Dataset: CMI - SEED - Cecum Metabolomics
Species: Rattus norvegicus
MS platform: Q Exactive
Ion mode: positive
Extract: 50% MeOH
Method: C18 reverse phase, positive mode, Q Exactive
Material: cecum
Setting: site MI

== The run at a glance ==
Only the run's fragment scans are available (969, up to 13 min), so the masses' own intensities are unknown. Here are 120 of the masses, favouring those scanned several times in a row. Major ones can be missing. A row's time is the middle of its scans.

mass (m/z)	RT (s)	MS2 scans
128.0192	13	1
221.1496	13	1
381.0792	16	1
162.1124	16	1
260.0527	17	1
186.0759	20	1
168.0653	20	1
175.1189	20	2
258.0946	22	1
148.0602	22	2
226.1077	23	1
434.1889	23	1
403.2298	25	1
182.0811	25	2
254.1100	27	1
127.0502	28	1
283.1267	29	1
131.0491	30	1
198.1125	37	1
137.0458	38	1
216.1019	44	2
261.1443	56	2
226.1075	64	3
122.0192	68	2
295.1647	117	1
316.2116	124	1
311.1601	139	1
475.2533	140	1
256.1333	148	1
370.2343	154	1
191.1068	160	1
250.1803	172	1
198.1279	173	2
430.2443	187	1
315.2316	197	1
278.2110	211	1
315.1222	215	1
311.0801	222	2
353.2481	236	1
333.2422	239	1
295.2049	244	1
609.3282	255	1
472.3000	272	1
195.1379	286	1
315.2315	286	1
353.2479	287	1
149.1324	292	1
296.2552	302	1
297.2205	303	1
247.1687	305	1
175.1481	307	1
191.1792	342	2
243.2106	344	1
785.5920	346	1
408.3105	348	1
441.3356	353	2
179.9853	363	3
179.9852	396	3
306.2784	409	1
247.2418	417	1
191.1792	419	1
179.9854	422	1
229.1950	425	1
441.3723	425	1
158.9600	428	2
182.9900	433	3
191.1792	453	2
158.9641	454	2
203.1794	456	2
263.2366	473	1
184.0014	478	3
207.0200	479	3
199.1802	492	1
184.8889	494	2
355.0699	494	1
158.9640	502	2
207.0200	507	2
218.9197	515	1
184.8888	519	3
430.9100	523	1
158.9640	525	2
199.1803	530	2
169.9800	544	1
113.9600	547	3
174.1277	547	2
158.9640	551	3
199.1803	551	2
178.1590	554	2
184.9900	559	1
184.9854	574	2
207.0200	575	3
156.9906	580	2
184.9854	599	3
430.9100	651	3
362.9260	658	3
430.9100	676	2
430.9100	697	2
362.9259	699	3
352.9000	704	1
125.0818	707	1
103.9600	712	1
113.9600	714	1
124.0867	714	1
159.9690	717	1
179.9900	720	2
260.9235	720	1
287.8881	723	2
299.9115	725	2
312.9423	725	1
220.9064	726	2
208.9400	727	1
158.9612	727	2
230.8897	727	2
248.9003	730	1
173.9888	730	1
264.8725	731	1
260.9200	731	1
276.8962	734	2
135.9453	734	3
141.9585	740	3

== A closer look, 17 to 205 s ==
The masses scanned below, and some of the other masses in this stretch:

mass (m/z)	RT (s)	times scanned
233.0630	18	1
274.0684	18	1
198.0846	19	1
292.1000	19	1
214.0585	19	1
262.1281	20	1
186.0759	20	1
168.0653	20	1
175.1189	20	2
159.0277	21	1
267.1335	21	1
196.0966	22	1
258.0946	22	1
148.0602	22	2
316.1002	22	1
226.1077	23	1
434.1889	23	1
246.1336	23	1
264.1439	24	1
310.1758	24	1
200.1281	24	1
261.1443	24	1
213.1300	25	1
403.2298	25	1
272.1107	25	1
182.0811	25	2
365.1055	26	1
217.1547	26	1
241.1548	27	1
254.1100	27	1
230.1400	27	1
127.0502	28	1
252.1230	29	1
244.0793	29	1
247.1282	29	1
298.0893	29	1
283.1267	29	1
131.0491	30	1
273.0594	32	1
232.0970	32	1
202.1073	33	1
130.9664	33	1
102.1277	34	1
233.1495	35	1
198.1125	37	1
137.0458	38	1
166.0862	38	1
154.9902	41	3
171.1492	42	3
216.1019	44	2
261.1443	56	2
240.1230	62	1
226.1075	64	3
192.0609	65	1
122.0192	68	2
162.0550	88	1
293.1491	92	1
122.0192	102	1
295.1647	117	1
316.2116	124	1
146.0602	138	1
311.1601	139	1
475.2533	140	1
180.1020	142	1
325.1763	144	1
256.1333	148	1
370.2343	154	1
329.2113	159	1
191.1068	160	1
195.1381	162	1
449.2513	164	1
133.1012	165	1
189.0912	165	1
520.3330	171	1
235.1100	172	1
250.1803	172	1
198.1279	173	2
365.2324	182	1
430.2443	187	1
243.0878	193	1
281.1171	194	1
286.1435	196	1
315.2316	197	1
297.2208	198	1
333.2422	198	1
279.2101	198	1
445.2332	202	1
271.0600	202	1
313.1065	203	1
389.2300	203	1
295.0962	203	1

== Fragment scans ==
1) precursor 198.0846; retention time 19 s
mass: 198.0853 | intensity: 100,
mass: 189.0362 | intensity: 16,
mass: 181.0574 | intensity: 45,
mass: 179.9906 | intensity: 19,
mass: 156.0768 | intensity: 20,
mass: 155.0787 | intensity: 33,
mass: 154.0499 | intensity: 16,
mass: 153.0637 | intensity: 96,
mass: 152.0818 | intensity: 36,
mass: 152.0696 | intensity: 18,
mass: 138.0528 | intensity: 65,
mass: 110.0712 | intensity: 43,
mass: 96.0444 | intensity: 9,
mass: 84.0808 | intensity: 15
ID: [M+Na]+ of C6H13N3O3, probably Citrulline, NC(=O)NCCCC(N)C(=O)O. Confidence 0.84. Class: Carboxylic acids and derivatives.
Assigned peaks:
  m/z 84.0808 C5H10N+
  m/z 96.0444 C5H6NO+
  m/z 110.0712 C5H8N3+
  m/z 138.0528 C5H9NNaO2+ (CH4N2O lost)
  m/z 153.0637 C5H10N2NaO2+ (CH3NO lost)
  m/z 155.0787 C5H12N2NaO2+ (HNCO lost)
  m/z 156.0768 C6H10N3O2+
  m/z 181.0574 C6H10N2NaO3+ (NH3 lost)
  m/z 198.0853 C6H13N3NaO3+ (precursor)
Structure candidates for C6H13N3O3 [M+Na]+, most likely first:
  Citrulline, NC(=O)NCCCC(N)C(=O)O: 84%
  something else: 16%

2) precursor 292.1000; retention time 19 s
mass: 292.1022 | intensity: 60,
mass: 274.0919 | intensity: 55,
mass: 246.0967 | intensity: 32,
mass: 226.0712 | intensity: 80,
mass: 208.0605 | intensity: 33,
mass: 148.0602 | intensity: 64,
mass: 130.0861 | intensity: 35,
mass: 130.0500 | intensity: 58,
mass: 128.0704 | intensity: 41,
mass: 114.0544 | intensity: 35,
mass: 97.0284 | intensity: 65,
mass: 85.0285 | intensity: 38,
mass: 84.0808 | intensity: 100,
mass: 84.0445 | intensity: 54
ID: Tentative composition C11H18NO8+. Confidence 0.80.
Assigned peaks:
  m/z 84.0445 C4H6NO+
  m/z 84.0808 C5H10N+
  m/z 85.0285 C4H5O2+
  m/z 97.0284 C5H5O2+
  m/z 114.0544 C5H8NO2+
  m/z 128.0704 C6H10NO2+
  m/z 130.0500 C5H8NO3+
  m/z 130.0861 C6H12NO2+
  m/z 148.0602 C5H10NO4+
  m/z 208.0605 C10H10NO4+
  m/z 226.0712 C10H12NO5+
  m/z 246.0967 C10H16NO6+ (CH2O2 lost)
  m/z 274.0919 C11H16NO7+ (H2O lost)
  m/z 292.1022 C11H18NO8+ (precursor)

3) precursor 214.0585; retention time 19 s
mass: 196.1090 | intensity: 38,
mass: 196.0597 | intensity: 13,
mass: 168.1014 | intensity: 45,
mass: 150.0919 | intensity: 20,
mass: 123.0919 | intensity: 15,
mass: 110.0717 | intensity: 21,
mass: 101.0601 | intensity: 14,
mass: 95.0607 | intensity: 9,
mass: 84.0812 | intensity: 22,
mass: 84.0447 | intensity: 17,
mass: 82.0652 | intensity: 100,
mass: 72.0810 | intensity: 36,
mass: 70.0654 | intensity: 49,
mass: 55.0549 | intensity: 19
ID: Appears at about the same time as scan 1, and together they fit one molecule, C6H13N3O3, as [M+Na]+ there and [M+K]+ here. The ion is then C6H13KN3O3+.
Assigned peaks:
  m/z 55.0549 C4H7+
  m/z 70.0654 C4H8N+
  m/z 72.0810 C4H10N+
  m/z 82.0652 C5H8N+
  m/z 84.0447 C4H6NO+
  m/z 84.0812 C5H10N+
  m/z 95.0607 C5H7N2+
  m/z 101.0601 C5H9O2+
  m/z 110.0717 C5H8N3+
Structure candidates for C6H13N3O3 [M+K]+, most likely first:
  Citrulline, NC(=O)NCCCC(N)C(=O)O: 18%
  something else: 82%

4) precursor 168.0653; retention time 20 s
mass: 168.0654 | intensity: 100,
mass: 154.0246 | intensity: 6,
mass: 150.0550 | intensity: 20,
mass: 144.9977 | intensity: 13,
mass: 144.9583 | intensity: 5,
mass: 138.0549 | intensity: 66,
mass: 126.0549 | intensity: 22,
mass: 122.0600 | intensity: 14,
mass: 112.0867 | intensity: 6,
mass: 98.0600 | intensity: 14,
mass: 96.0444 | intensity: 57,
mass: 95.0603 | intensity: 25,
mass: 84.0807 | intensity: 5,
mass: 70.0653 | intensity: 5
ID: Tentative composition C8H10NO3+. Confidence 0.70.
Assigned peaks:
  m/z 70.0653 C4H8N+ (C4H2O3 lost)
  m/z 84.0807 C5H10N+ (C3O3 lost)
  m/z 96.0444 C5H6NO+ (C3H4O2 lost)
  m/z 98.0600 C5H8NO+ (C3H2O2 lost)
  m/z 122.0600 C7H8NO+ (CH2O2 lost)
  m/z 126.0549 C6H8NO2+ (C2H2O lost)
  m/z 138.0549 C7H8NO2+ (CH2O lost)
  m/z 150.0550 C8H8NO2+ (H2O lost)
  m/z 168.0654 C8H10NO3+ (precursor)

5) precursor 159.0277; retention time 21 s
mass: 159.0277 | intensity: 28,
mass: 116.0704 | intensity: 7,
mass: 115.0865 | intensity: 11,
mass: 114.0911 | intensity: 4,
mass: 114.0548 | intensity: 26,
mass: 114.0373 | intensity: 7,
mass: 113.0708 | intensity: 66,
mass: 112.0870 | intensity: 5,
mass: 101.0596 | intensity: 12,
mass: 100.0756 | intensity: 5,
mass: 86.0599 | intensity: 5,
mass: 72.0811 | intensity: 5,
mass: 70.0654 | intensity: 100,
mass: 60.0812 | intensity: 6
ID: Tentative composition C5H4N4NaO+. Possibly formed in the source. Some main peaks are unassigned, so the spectrum may be mixed.

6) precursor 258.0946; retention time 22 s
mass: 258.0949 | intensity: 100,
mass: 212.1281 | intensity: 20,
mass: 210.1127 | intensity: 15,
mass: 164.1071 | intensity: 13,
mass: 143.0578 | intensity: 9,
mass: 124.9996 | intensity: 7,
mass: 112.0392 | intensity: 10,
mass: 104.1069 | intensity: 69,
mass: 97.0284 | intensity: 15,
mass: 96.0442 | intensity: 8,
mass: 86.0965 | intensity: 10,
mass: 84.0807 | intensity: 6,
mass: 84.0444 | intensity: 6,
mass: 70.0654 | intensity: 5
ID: Tentative composition C9H17NNaO6+. This ion alone may not settle the call. Confidence 0.71.
Assigned peaks:
  m/z 70.0654 C4H8N+
  m/z 84.0444 C4H6NO+
  m/z 84.0807 C5H10N+
  m/z 86.0965 C5H12N+
  m/z 96.0442 C5H6NO+
  m/z 97.0284 C5H5O2+
  m/z 104.1069 C5H14NO+
  m/z 112.0392 C5H6NO2+
  m/z 258.0949 C9H17NNaO6+ (precursor)

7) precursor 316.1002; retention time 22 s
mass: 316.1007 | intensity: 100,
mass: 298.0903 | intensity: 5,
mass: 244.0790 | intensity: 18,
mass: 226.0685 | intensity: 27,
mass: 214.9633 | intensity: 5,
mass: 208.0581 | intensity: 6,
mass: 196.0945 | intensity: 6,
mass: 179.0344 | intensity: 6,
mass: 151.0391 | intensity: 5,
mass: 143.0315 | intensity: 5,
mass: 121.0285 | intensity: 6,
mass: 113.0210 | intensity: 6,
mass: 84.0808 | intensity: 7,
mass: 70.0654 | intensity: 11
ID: [M+Na]+ of C11H19NO8; best candidate, uncertain: N-Acetylmuramic Acid, CC(=O)NC1C(O)OC(CO)C(O)C1OC(C)C(=O)O. Confidence 0.65.
Assigned peaks:
  m/z 70.0654 C4H8N+
  m/z 84.0808 C5H10N+
  m/z 113.0210 C3H6NaO3+
  m/z 121.0285 C7H5O2+
  m/z 143.0315 C4H8NaO4+
  m/z 151.0391 C8H7O3+
  m/z 179.0344 C9H7O4+
  m/z 196.0945 C8H15NNaO3+
  m/z 208.0581 C8H11NNaO4+
  m/z 226.0685 C8H13NNaO5+ (C3H6O3 lost)
  m/z 244.0790 C8H15NNaO6+ (C3H4O2 lost)
  m/z 298.0903 C11H17NNaO7+ (H2O lost)
  m/z 316.1007 C11H19NNaO8+ (precursor)
Structure candidates for C11H19NO8 [M+Na]+, most likely first:
  N-Acetylmuramic Acid, CC(=O)NC1C(O)OC(CO)C(O)C1OC(C)C(=O)O: 78%
  something else: 22%

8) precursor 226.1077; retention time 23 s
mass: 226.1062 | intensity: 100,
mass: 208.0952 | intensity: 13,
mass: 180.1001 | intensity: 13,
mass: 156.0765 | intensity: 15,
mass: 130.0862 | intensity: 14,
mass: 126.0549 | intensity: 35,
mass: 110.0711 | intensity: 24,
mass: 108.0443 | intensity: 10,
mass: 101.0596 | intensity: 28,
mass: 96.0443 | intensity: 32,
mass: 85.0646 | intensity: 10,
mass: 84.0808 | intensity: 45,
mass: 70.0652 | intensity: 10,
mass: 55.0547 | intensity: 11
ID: Ion C11H16NO4+, likely [M+H]+ of C11H15NO4; structure open. Confidence 0.82.
Assigned peaks:
  m/z 55.0547 C4H7+
  m/z 70.0652 C4H8N+
  m/z 84.0808 C5H10N+
  m/z 85.0646 C5H9O+
  m/z 96.0443 C5H6NO+
  m/z 101.0596 C5H9O2+
  m/z 108.0443 C6H6NO+
  m/z 126.0549 C6H8NO2+
  m/z 130.0862 C6H12NO2+ (C5H4O2 lost)
  m/z 226.1062 C11H16NO4+ (precursor)

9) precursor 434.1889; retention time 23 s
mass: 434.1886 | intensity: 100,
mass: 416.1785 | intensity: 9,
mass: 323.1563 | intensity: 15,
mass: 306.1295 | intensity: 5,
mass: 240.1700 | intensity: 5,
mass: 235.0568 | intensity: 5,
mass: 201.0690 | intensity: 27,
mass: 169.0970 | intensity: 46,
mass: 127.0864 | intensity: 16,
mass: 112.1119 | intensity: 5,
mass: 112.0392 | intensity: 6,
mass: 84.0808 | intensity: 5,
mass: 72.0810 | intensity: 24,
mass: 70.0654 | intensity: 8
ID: Ion C17H32N5O4S2+, likely [M+H]+ of C17H31N5O4S2; structure open. Confidence 0.87.
Assigned peaks:
  m/z 70.0654 C4H8N+
  m/z 72.0810 C4H10N+
  m/z 84.0808 C5H10N+
  m/z 112.0392 C5H6NO2+
  m/z 112.1119 C7H14N+
  m/z 127.0864 C6H11N2O+
  m/z 169.0970 C8H13N2O2+
  m/z 240.1700 C12H22N3O2+
  m/z 306.1295 C12H24N3O2S2+
  m/z 323.1563 C12H27N4O2S2+
  m/z 416.1785 C17H30N5O3S2+ (H2O lost)
  m/z 434.1886 C17H32N5O4S2+ (precursor)

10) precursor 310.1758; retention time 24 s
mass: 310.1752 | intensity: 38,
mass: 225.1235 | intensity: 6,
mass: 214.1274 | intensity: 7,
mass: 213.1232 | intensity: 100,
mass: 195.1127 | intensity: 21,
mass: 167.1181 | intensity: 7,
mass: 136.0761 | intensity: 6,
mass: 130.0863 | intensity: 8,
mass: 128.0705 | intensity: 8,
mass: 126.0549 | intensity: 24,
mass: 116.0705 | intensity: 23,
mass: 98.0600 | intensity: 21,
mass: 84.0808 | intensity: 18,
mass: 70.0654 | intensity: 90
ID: Likely Pro-Pro-Pro, O=C(O)C1CCCN1C(=O)C1CCCN1C(=O)C1CCCN1 or a close isomer (C15H23N3O4, [M+H]+). Confidence 0.78.
Assigned peaks:
  m/z 70.0654 C4H8N+
  m/z 84.0808 C5H10N+
  m/z 98.0600 C5H8NO+
  m/z 116.0705 C5H10NO2+
  m/z 126.0549 C6H8NO2+
  m/z 128.0705 C6H10NO2+
  m/z 130.0863 C6H12NO2+
  m/z 136.0761 C8H10NO+
  m/z 167.1181 C9H15N2O+
  m/z 195.1127 C10H15N2O2+
  m/z 213.1232 C10H17N2O3+ (C5H7NO lost)
  m/z 225.1235 C11H17N2O3+ (C4H7NO lost)
  m/z 310.1752 C15H24N3O4+ (precursor)

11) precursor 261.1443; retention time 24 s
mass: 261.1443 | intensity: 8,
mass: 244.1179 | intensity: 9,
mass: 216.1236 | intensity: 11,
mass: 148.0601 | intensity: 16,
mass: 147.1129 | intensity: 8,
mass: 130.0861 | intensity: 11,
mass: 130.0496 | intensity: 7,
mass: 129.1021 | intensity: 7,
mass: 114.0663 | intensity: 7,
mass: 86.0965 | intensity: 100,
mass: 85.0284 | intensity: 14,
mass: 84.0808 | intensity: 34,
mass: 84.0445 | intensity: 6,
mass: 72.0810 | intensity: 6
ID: Tentative: Leu-Glu (C11H20N2O5, [M+H]+), CC(C)CC(N)C(=O)NC(CCC(=O)O)C(=O)O, or a close isomer.
Assigned peaks:
  m/z 72.0810 C4H10N+
  m/z 84.0445 C4H6NO+
  m/z 84.0808 C5H10N+
  m/z 85.0284 C4H5O2+
  m/z 86.0965 C5H12N+
  m/z 129.1021 C6H13N2O+
  m/z 130.0496 C5H8NO3+
  m/z 130.0861 C6H12NO2+
  m/z 147.1129 C6H15N2O2+
  m/z 148.0601 C5H10NO4+
  m/z 261.1443 C11H21N2O5+ (precursor)

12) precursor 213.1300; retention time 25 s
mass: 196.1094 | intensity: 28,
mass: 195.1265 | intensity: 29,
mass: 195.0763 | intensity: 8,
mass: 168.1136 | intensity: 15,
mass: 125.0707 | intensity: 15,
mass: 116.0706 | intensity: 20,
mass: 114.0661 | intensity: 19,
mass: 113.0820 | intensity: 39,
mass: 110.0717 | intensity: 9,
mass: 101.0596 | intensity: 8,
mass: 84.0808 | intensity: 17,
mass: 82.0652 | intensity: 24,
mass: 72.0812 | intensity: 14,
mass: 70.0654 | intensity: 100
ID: Not annotated.

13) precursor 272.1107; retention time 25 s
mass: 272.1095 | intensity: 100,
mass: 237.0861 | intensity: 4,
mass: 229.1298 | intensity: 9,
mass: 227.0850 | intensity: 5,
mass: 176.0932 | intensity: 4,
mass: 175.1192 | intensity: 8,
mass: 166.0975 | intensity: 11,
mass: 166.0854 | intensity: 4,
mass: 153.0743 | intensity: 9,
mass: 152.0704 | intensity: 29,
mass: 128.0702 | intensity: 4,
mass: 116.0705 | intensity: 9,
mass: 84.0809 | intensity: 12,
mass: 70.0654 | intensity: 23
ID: Low-mass fragments fit 166.0975 C8H12N3O+, 152.0704 C8H10NO2+, 128.0702 C6H10NO2+, 116.0705 C5H10NO2+, 84.0809 C5H10N+, 70.0654 C4H8N+.

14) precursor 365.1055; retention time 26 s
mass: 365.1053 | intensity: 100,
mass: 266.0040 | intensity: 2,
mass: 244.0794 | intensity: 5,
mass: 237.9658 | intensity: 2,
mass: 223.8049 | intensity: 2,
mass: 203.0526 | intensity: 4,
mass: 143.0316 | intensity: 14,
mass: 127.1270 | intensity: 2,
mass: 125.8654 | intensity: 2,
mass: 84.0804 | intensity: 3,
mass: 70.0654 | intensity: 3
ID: Precursor loses C6H10O5 to 203.0526. Low-mass fragments fit 84.0804 C5H10N+, 70.0654 C4H8N+.

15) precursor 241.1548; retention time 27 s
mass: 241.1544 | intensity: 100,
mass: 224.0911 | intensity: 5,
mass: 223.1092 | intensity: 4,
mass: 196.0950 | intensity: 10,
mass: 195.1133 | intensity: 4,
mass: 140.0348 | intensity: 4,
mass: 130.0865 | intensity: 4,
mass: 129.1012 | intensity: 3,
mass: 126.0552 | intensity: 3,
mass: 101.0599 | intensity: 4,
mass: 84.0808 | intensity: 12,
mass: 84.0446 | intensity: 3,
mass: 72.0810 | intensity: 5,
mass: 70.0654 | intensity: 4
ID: Tentative composition C12H21N2O3+. Confidence 0.76.
Assigned peaks:
  m/z 70.0654 C4H8N+
  m/z 72.0810 C4H10N+
  m/z 84.0446 C4H6NO+
  m/z 84.0808 C5H10N+
  m/z 101.0599 C5H9O2+
  m/z 126.0552 C6H8NO2+
  m/z 130.0865 C6H12NO2+
  m/z 140.0348 C6H6NO3+
  m/z 195.1133 C10H15N2O2+ (C2H6O lost)
  m/z 241.1544 C12H21N2O3+ (precursor)

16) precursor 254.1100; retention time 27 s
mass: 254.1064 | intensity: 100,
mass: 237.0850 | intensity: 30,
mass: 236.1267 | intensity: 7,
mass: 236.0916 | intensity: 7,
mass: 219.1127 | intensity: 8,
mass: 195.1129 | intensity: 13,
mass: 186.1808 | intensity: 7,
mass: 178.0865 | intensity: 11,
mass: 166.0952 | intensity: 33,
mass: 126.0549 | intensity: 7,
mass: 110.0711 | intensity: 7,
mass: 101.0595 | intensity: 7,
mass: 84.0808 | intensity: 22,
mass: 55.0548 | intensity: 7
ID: Low-mass fragments fit 126.0549 C6H8NO2+, 110.0711 C5H8N3+, 101.0595 C5H9O2+, 84.0808 C5H10N+, 55.0548 C4H7+.

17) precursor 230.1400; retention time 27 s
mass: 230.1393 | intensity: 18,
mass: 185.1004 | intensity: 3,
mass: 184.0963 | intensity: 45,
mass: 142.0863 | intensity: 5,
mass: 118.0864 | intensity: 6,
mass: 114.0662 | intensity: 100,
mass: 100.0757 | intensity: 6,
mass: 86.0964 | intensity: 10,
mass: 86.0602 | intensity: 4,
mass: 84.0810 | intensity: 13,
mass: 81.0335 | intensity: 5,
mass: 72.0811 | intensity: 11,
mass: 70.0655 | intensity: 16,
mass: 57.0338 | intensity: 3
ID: Low-mass fragments fit 142.0863 C7H12NO2+, 118.0864 C5H12NO2+, 100.0757 C5H10NO+, 86.0964 C5H12N+, 84.0810 C5H10N+, 72.0811 C4H10N+, 70.0655 C4H8N+.

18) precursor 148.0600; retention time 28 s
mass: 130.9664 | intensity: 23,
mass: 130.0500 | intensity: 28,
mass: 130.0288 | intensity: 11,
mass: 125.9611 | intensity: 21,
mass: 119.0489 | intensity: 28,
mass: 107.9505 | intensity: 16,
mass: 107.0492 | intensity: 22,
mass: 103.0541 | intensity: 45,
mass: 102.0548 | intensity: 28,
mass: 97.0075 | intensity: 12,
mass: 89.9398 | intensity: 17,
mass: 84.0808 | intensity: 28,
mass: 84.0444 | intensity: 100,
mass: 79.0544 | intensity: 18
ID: [M+H]+ of C5H9NO4, probably glutamic acid, NC(CCC(=O)O)C(=O)O.

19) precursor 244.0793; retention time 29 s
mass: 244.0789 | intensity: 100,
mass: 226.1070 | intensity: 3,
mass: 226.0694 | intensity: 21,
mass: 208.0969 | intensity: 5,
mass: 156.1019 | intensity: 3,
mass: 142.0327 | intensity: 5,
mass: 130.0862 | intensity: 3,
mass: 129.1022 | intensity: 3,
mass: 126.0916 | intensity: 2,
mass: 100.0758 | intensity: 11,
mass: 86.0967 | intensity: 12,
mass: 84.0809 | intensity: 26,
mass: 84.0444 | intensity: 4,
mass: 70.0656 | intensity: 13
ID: Tentative composition C8H15NNaO6+. This ion alone may not settle the call. Confidence 0.78.
Assigned peaks:
  m/z 70.0656 C4H8N+
  m/z 84.0444 C4H6NO+
  m/z 84.0809 C5H10N+
  m/z 86.0967 C5H12N+
  m/z 100.0758 C5H10NO+
  m/z 126.0916 C7H12NO+
  m/z 130.0862 C6H12NO2+
  m/z 226.0694 C8H13NNaO5+ (H2O lost)
  m/z 244.0789 C8H15NNaO6+ (precursor)

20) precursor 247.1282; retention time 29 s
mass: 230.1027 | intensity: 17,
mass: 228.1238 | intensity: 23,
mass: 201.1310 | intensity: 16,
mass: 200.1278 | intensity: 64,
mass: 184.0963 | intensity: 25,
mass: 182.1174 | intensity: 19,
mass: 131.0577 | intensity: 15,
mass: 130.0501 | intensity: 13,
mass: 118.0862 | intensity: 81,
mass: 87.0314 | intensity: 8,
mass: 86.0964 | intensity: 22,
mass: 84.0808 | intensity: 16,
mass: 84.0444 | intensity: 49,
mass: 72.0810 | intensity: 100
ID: [M+H]+ of C10H18N2O5; best candidate, uncertain: gamma-glutamylvaline, CC(C)C(NC(=O)CCC(N)C(=O)O)C(=O)O. Confidence 0.64. Class: Carboxylic acids and derivatives.
Assigned peaks:
  m/z 72.0810 C4H10N+
  m/z 84.0444 C4H6NO+
  m/z 84.0808 C5H10N+
  m/z 86.0964 C5H12N+
  m/z 118.0862 C5H12NO2+
  m/z 130.0501 C5H8NO3+
  m/z 184.0963 C9H14NO3+ (CH5NO2 lost)
  m/z 230.1027 C10H16NO5+ (NH3 lost)
Structure candidates for C10H18N2O5 [M+H]+, most likely first:
  gamma-glutamylvaline, CC(C)C(NC(=O)CCC(N)C(=O)O)C(=O)O: 64%
  2-amino-5-[[(1S)-1-carboxybutyl]amino]-5-oxopentanoic acid, CCCC(NC(=O)CCC(N)C(=O)O)C(=O)O: 4%
  something else: 32%

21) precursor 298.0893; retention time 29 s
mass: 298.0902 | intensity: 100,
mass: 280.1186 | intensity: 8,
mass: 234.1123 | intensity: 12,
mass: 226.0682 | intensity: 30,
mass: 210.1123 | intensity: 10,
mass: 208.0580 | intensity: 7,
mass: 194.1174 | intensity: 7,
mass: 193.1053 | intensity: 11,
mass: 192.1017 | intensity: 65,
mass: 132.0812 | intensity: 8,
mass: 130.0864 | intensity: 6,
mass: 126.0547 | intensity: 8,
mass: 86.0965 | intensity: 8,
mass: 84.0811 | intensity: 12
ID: Ion formula C11H17NNaO7+; adduct and structure open. A better scan would help confirm this.

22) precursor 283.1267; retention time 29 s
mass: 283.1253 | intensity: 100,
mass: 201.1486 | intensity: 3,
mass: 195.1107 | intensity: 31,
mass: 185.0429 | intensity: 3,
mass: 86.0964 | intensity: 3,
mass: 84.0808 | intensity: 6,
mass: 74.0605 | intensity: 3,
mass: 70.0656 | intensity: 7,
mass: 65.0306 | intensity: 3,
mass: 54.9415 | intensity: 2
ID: Elutes with scan 11, and together they fit one molecule, C11H20N2O5, as [M+H]+ there and [M+Na]+ here. So this ion is probably C11H20N2NaO5+.
Assigned peaks:
  m/z 70.0656 C4H8N+
  m/z 74.0605 C3H8NO+
  m/z 84.0808 C5H10N+
  m/z 86.0964 C5H12N+
  m/z 185.0429 C6H10NaO5+ (C5H10N2 lost)
  m/z 195.1107 C8H16N2NaO2+ (C3H4O3 lost)
  m/z 283.1253 C11H20N2NaO5+ (precursor)

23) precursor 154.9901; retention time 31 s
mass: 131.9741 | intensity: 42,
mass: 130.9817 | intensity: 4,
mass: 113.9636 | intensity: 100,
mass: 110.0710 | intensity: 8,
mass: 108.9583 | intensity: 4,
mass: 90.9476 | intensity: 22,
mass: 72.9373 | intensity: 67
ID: Reads as inorganic or metal-containing ion. Confidence 0.80.

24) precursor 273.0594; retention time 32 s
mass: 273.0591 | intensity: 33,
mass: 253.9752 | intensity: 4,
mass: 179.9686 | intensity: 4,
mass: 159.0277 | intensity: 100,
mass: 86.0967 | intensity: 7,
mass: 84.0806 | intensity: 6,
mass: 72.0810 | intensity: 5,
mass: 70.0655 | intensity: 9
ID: Ion C10H10N4NaO4+, likely [M+Na]+ of C10H10N4O4; structure open. Confidence 0.81.
Assigned peaks:
  m/z 70.0655 C4H8N+
  m/z 159.0277 C5H4N4NaO+
  m/z 273.0591 C10H10N4NaO4+ (precursor)
Structure candidates for C10H10N4O4 [M+Na]+, most likely first:
  O=c1[nH]cnc2c1ncn2C1OC(CO)C2OC21: 9%
  O=c1[nH]cnc2c1ncn2C1OC(CO)=CC1O: 3%
  something else: 88%

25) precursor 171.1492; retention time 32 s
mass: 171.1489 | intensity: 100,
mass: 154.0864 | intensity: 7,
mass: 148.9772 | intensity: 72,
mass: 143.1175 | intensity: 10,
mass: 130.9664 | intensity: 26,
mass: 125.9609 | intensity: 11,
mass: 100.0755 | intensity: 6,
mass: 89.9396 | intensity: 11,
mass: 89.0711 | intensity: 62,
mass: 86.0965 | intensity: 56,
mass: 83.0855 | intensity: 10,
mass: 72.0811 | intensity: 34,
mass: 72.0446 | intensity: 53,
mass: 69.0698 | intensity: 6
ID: Tentative composition C9H19N2O+. Confidence 0.86.
Assigned peaks:
  m/z 69.0698 C5H9+
  m/z 72.0446 C3H6NO+ (C6H13N lost)
  m/z 72.0811 C4H10N+ (C5H9NO lost)
  m/z 83.0855 C6H11+ (C3H8N2O lost)
  m/z 86.0965 C5H12N+ (C4H7NO lost)
  m/z 89.0711 C3H9N2O+ (C6H10 lost)
  m/z 100.0755 C5H10NO+ (C4H9N lost)
  m/z 143.1175 C7H15N2O+ (C2H4 lost)
  m/z 171.1489 C9H19N2O+ (precursor)

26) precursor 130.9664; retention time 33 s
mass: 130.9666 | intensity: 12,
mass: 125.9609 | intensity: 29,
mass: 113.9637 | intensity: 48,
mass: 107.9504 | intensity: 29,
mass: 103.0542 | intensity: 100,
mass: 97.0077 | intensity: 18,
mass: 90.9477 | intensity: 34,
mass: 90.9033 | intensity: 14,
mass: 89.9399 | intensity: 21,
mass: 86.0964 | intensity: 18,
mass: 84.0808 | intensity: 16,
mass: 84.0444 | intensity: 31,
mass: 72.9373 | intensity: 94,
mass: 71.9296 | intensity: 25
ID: Probably not a sample metabolite as such: iron adduct ion, FeC2H5NO2+. Confidence 0.97.

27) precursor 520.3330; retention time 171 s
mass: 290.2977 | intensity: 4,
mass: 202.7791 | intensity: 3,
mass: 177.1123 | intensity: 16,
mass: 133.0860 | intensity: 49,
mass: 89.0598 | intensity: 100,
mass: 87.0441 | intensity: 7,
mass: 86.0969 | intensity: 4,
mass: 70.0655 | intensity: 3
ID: [M+NH4]+ of C22H46O12: undecaethylene glycol, OCCOCCOCCOCCOCCOCCOCCOCCOCCOCCOCCO. Confidence 0.95.
Assigned peaks:
  m/z 87.0441 C4H7O2+
  m/z 89.0598 C4H9O2+ from *CCOCCO
  m/z 133.0860 C6H13O3+ from *CCOCCOCCO
  m/z 177.1123 C8H17O4+ from *CCOCCOCCOCCO
Structure candidates for C22H46O12 [M+NH4]+, most likely first:
  undecaethylene glycol, OCCOCCOCCOCCOCCOCCOCCOCCOCCOCCOCCO: 95%
  something else: 5%

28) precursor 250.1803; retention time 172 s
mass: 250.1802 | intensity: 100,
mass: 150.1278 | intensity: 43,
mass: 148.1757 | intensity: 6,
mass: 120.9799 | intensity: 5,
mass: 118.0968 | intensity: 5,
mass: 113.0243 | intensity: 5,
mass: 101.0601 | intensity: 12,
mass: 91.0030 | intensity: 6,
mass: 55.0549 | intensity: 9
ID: Ion formula C15H24NO2+; adduct and structure open. Confidence 1.00.
Assigned peaks:
  m/z 55.0549 C4H7+
  m/z 101.0601 C5H9O2+
  m/z 150.1278 C10H16N+
  m/z 250.1802 C15H24NO2+ (precursor)

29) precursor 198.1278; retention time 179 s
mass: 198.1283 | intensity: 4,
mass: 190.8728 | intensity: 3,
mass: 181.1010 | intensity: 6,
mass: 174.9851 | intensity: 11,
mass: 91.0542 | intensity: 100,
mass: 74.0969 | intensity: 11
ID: Ion formula C14H16N+; adduct and structure open. Confidence 1.00.
Assigned peaks:
  m/z 91.0542 C7H7+
  m/z 181.1010 C14H13+ (NH3 lost)
  m/z 198.1283 C14H16N+ (precursor)

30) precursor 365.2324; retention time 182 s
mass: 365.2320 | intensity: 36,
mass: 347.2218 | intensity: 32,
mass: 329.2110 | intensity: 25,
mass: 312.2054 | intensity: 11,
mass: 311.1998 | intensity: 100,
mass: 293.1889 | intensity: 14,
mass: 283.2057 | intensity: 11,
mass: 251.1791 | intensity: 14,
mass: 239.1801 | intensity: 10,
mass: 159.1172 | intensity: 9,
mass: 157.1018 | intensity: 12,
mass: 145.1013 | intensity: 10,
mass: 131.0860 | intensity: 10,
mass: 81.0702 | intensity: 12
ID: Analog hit: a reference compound | CC(CCC(=O)O)C1CCC2C3C(=O)C(O)C4CC(O)CCC4(C)C3CCC12C | [M+H]+ | delta -42.0470 | -C3H6. That gives C21H32O5 ([M+H]+). The formula is firmer than the structure.
Assigned peaks:
  m/z 81.0702 C6H9+
  m/z 131.0860 C10H11+
  m/z 145.1013 C11H13+
  m/z 157.1018 C12H13+
  m/z 159.1172 C12H15+
  m/z 239.1801 C18H23+
  m/z 251.1791 C19H23+
  m/z 283.2057 C20H27O+
  m/z 293.1889 C21H25O+
  m/z 311.1998 C21H27O2+ (3 H2O lost)
  m/z 329.2110 C21H29O3+ (2 H2O lost)
  m/z 347.2218 C21H31O4+ (H2O lost)
  m/z 365.2320 C21H33O5+ (precursor)

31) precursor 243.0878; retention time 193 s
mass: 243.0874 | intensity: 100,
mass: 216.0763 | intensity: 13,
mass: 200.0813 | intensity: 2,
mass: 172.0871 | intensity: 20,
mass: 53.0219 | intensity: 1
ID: [M+H]+ of C12H10N4O2: lumichrome, Cc1cc2nc3[nH]c(=O)[nH]c(=O)c3nc2cc1C. Confidence 0.94.
Assigned peaks:
  m/z 172.0871 C10H10N3+ (C2HNO2 lost)
  m/z 200.0813 C11H10N3O+ (HNCO lost)
  m/z 216.0763 C11H10N3O2+ (HCN lost)
  m/z 243.0874 C12H11N4O2+ (precursor)
Structure candidates for C12H10N4O2 [M+H]+, most likely first:
  lumichrome, Cc1cc2nc3[nH]c(=O)[nH]c(=O)c3nc2cc1C: 94%
  something else: 6%

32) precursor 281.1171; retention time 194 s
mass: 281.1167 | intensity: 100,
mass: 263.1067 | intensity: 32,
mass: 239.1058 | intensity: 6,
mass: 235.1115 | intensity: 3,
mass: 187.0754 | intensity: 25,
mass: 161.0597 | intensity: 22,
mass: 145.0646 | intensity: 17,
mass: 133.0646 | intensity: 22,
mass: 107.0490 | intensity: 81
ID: Ion formula C18H17O3+; adduct and structure open. Confidence 1.00.
Assigned peaks:
  m/z 107.0490 C7H7O+
  m/z 133.0646 C9H9O+
  m/z 145.0646 C10H9O+
  m/z 161.0597 C10H9O2+
  m/z 187.0754 C12H11O2+ (C6H6O lost)
  m/z 239.1058 C16H15O2+ (C2H2O lost)
  m/z 263.1067 C18H15O2+ (H2O lost)
  m/z 281.1167 C18H17O3+ (precursor)

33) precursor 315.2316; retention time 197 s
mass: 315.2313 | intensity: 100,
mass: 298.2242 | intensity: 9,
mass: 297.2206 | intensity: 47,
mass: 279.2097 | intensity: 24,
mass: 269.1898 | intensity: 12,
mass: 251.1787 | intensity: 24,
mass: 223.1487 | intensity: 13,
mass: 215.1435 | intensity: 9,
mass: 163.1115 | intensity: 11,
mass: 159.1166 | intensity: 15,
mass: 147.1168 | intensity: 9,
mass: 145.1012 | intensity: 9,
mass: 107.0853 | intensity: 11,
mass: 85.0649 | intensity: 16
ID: Ion formula C21H31O2+; adduct and structure open. Confidence 1.00. Class: Steroids and steroid derivatives.
Assigned peaks:
  m/z 85.0649 C5H9O+
  m/z 107.0853 C8H11+
  m/z 145.1012 C11H13+
  m/z 147.1168 C11H15+
  m/z 159.1166 C12H15+
  m/z 163.1115 C11H15O+
  m/z 215.1435 C15H19O+
  m/z 251.1787 C19H23+
  m/z 269.1898 C19H25O+ (C2H6O lost)
  m/z 279.2097 C21H27+ (2 H2O lost)
  m/z 297.2206 C21H29O+ (H2O lost)
  m/z 315.2313 C21H31O2+ (precursor)

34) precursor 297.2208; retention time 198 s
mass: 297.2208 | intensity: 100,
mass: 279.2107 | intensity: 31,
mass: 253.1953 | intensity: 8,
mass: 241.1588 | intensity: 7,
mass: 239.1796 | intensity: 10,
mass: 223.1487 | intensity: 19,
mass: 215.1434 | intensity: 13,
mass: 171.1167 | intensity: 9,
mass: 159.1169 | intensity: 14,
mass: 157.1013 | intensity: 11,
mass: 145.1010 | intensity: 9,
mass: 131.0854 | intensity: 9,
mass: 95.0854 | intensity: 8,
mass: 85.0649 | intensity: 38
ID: Ion formula C21H29O+; adduct and structure open. Confidence 0.96.
Assigned peaks:
  m/z 85.0649 C5H9O+
  m/z 95.0854 C7H11+
  m/z 131.0854 C10H11+
  m/z 145.1010 C11H13+
  m/z 157.1013 C12H13+
  m/z 159.1169 C12H15+
  m/z 171.1167 C13H15+
  m/z 215.1434 C15H19O+ (C6H10 lost)
  m/z 223.1487 C17H19+ (C4H10O lost)
  m/z 239.1796 C18H23+ (C3H6O lost)
  m/z 241.1588 C17H21O+ (C4H8 lost)
  m/z 253.1953 C19H25+ (C2H4O lost)
  m/z 279.2107 C21H27+ (H2O lost)
  m/z 297.2208 C21H29O+ (precursor)

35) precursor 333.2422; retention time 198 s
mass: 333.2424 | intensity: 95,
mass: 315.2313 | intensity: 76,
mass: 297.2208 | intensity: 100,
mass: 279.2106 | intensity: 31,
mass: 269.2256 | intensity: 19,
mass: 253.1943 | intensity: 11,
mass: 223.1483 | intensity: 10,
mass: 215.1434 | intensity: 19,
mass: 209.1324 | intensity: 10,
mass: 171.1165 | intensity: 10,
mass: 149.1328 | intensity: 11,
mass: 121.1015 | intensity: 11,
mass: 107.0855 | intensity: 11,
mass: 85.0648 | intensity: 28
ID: [M+H]+ of C21H32O3; a weak lead is Alfaxalone, CC(=O)C1CCC2C3CCC4CC(O)CCC4(C)C3C(=O)CC12C or something close to it. Confidence 0.70.
Assigned peaks:
  m/z 85.0648 C5H9O+
  m/z 107.0855 C8H11+
  m/z 121.1015 C9H13+
  m/z 149.1328 C11H17+
  m/z 171.1165 C13H15+
  m/z 215.1434 C15H19O+
  m/z 253.1943 C19H25+
  m/z 269.2256 C20H29+ (CH2O2 + H2O lost)
  m/z 279.2106 C21H27+ (3 H2O lost)
  m/z 297.2208 C21H29O+ (2 H2O lost)
  m/z 315.2313 C21H31O2+ (H2O lost)
  m/z 333.2424 C21H33O3+ (precursor)
Structure candidates for C21H32O3 [M+H]+, most likely first:
  Alfaxalone, CC(=O)C1CCC2C3CCC4CC(O)CCC4(C)C3C(=O)CC12C: 47%
  CC(=O)C1CCC2C3CCC4CC(O)CCC4(C)C3C3OC3C12C: 7%
  CC(=O)C1CCC2C3CCC4CC(O)CCC4(C)C34OC4CC12C: 5%
  CC1OC2C(=O)C3C(CCC4CC(O)CCC43C)C3CCC1C23C: 5%
  CC(=O)C1CCC2C3CCC4CCC(O)CC4(C)C3C(=O)CC12C: 5%
  something else: 31%

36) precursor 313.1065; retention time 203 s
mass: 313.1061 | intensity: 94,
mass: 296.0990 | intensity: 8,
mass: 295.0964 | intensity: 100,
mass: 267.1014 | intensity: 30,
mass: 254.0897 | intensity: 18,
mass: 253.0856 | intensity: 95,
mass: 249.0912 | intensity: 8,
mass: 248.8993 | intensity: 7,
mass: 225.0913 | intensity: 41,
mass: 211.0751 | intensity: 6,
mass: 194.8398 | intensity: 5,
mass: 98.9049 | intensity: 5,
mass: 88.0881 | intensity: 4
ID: Ion C18H17O5+, likely [M+H]+ of C18H16O5; structure open. Confidence 0.88.
Assigned peaks:
  m/z 211.0751 C14H11O2+
  m/z 225.0913 C15H13O2+ (C3H4O3 lost)
  m/z 249.0912 C17H13O2+ (CH2O2 + H2O lost)
  m/z 253.0856 C16H13O3+ (C2H4O2 lost)
  m/z 267.1014 C17H15O3+ (CH2O2 lost)
  m/z 295.0964 C18H15O4+ (H2O lost)
  m/z 313.1061 C18H17O5+ (precursor)

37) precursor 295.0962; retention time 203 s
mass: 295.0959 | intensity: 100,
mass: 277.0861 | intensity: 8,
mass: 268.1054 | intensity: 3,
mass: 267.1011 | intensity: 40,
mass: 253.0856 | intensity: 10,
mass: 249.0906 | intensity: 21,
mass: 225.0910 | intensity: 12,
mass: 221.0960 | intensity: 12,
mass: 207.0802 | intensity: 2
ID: Comes out with scan 36, and the two masses fit one molecule, C18H16O5, as [M+H]+ there and [M+H-H2O]+ here. That would make the ion C18H15O4+.
Assigned peaks:
  m/z 207.0802 C15H11O+ (C3H4O3 lost)
  m/z 221.0960 C16H13O+ (C2H2O3 lost)
  m/z 225.0910 C15H13O2+ (C3H2O2 lost)
  m/z 249.0906 C17H13O2+ (CH2O2 lost)
  m/z 253.0856 C16H13O3+ (C2H2O lost)
  m/z 267.1011 C17H15O3+ (CO lost)
  m/z 277.0861 C18H13O3+ (H2O lost)
  m/z 295.0959 C18H15O4+ (precursor)

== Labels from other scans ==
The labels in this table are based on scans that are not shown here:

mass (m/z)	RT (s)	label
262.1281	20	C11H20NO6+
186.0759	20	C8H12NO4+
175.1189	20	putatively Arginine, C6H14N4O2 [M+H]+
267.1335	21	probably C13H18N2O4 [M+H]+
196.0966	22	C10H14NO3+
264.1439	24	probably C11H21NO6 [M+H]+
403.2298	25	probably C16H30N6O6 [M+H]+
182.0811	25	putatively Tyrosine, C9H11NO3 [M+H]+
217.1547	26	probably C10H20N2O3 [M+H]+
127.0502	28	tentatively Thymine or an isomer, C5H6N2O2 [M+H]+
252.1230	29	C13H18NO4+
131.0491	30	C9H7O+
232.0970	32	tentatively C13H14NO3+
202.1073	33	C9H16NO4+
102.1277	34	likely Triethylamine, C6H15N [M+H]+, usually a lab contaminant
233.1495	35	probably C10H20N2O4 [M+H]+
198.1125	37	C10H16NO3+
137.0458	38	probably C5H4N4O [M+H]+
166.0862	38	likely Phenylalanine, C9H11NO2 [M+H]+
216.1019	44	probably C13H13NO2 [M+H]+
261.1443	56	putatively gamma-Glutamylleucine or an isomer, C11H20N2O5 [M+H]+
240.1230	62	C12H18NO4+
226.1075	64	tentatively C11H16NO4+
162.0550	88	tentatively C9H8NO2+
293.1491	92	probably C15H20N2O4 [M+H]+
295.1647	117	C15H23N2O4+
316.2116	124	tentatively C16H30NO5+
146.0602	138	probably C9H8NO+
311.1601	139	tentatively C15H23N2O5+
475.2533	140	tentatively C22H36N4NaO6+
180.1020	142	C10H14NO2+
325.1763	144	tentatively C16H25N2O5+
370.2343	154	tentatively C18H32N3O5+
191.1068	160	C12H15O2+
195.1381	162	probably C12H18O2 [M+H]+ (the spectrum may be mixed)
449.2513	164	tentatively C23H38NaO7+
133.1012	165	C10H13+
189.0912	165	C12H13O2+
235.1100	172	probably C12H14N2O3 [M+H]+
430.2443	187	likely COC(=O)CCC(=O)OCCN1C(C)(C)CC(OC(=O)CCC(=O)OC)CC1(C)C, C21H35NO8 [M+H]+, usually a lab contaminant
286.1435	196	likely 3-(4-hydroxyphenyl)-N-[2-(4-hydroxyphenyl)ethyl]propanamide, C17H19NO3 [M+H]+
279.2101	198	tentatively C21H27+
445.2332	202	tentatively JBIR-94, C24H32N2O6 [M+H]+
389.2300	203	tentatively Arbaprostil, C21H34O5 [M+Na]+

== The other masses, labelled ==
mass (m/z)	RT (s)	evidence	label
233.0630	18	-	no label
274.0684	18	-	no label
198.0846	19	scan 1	likely Citrulline, C6H13N3O3 [M+Na]+
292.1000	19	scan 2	tentatively C11H18NO8+
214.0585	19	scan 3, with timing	probably [M+K]+ of the molecule that gives 198.0846 (likely Citrulline)
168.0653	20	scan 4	tentatively C8H10NO3+
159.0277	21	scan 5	tentatively C5H4N4NaO+ (the spectrum may be mixed)
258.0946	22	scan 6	tentatively C9H17NNaO6+
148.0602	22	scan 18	likely glutamic acid, C5H9NO4 [M+H]+
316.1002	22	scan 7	tentatively N-Acetylmuramic Acid, C11H19NO8 [M+Na]+
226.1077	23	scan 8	probably C11H15NO4 [M+H]+
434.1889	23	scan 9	probably C17H31N5O4S2 [M+H]+
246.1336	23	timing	probably [M+H-H2O]+ of the molecule that gives 264.1439 (C11H21NO6)
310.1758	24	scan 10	likely Pro-Pro-Pro or an isomer, C15H23N3O4 [M+H]+
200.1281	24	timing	probably [M+H-NH3]+ of the molecule that gives 217.1547 (C10H20N2O3)
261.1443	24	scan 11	tentatively Leu-Glu or an isomer, C11H20N2O5 [M+H]+
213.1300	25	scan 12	no label
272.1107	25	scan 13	no label
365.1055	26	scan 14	no label
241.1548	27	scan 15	tentatively C12H21N2O3+
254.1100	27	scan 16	no label
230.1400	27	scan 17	no label
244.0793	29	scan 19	tentatively C8H15NNaO6+
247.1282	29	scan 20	tentatively gamma-glutamylvaline, C10H18N2O5 [M+H]+
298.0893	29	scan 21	probably C11H17NNaO7+
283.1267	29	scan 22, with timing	probably [M+Na]+ of the molecule that gives 261.1443 (tentatively Leu-Glu or an isomer)
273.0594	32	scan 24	probably C10H10N4O4 [M+Na]+
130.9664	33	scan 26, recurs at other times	probably an iron adduct ion (perhaps background, or a peak's tail)
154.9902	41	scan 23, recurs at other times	probably an inorganic or metal-containing ion (perhaps background, or a peak's tail)
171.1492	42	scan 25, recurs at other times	tentatively C9H19N2O+ (perhaps background, or a peak's tail)
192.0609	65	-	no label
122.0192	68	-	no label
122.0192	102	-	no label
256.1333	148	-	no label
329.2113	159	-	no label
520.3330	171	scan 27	undecaethylene glycol, C22H46O12 [M+NH4]+, usually a lab contaminant
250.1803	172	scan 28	C15H24NO2+
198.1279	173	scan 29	C14H16N+
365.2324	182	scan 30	probably C21H32O5 [M+H]+
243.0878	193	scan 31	lumichrome, C12H10N4O2 [M+H]+
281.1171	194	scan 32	C18H17O3+
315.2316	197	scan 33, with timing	probably [M+H-H2O]+ of the molecule that gives 333.2422 (tentatively Alfaxalone or an isomer)
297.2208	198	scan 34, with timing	probably [M+H-2H2O]+ of the molecule that gives 333.2422 (tentatively Alfaxalone or an isomer)
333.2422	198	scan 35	tentatively Alfaxalone or an isomer, C21H32O3 [M+H]+
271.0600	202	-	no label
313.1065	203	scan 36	probably C18H16O5 [M+H]+
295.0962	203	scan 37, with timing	probably [M+H-H2O]+ of the molecule that gives 313.1065 (C18H16O5)

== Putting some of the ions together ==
- At 19 s, 2 masses probably come from one molecule, likely Citrulline (C6H13N3O3): 198.0846 [M+Na]+ and 214.0585 [M+K]+.
- At 24 s, 2 masses probably come from one molecule, C11H21NO6: 264.1439 [M+H]+ and 246.1336 [M+H-H2O]+.
- At 24 s, 2 masses probably come from one molecule, tentatively Leu-Glu or an isomer (C11H20N2O5): 261.1443 [M+H]+ and 283.1267 [M+Na]+.
- At 26 s, 2 masses probably come from one molecule, C10H20N2O3: 217.1547 [M+H]+ and 200.1281 [M+H-NH3]+.
- At 198 s, 3 masses probably come from one molecule, tentatively Alfaxalone or an isomer (C21H32O3): 333.2422 [M+H]+, 315.2316 [M+H-H2O]+ and 297.2208 [M+H-2H2O]+.
- At 203 s, 2 masses probably come from one molecule, C18H16O5: 313.1065 [M+H]+ and 295.0962 [M+H-H2O]+.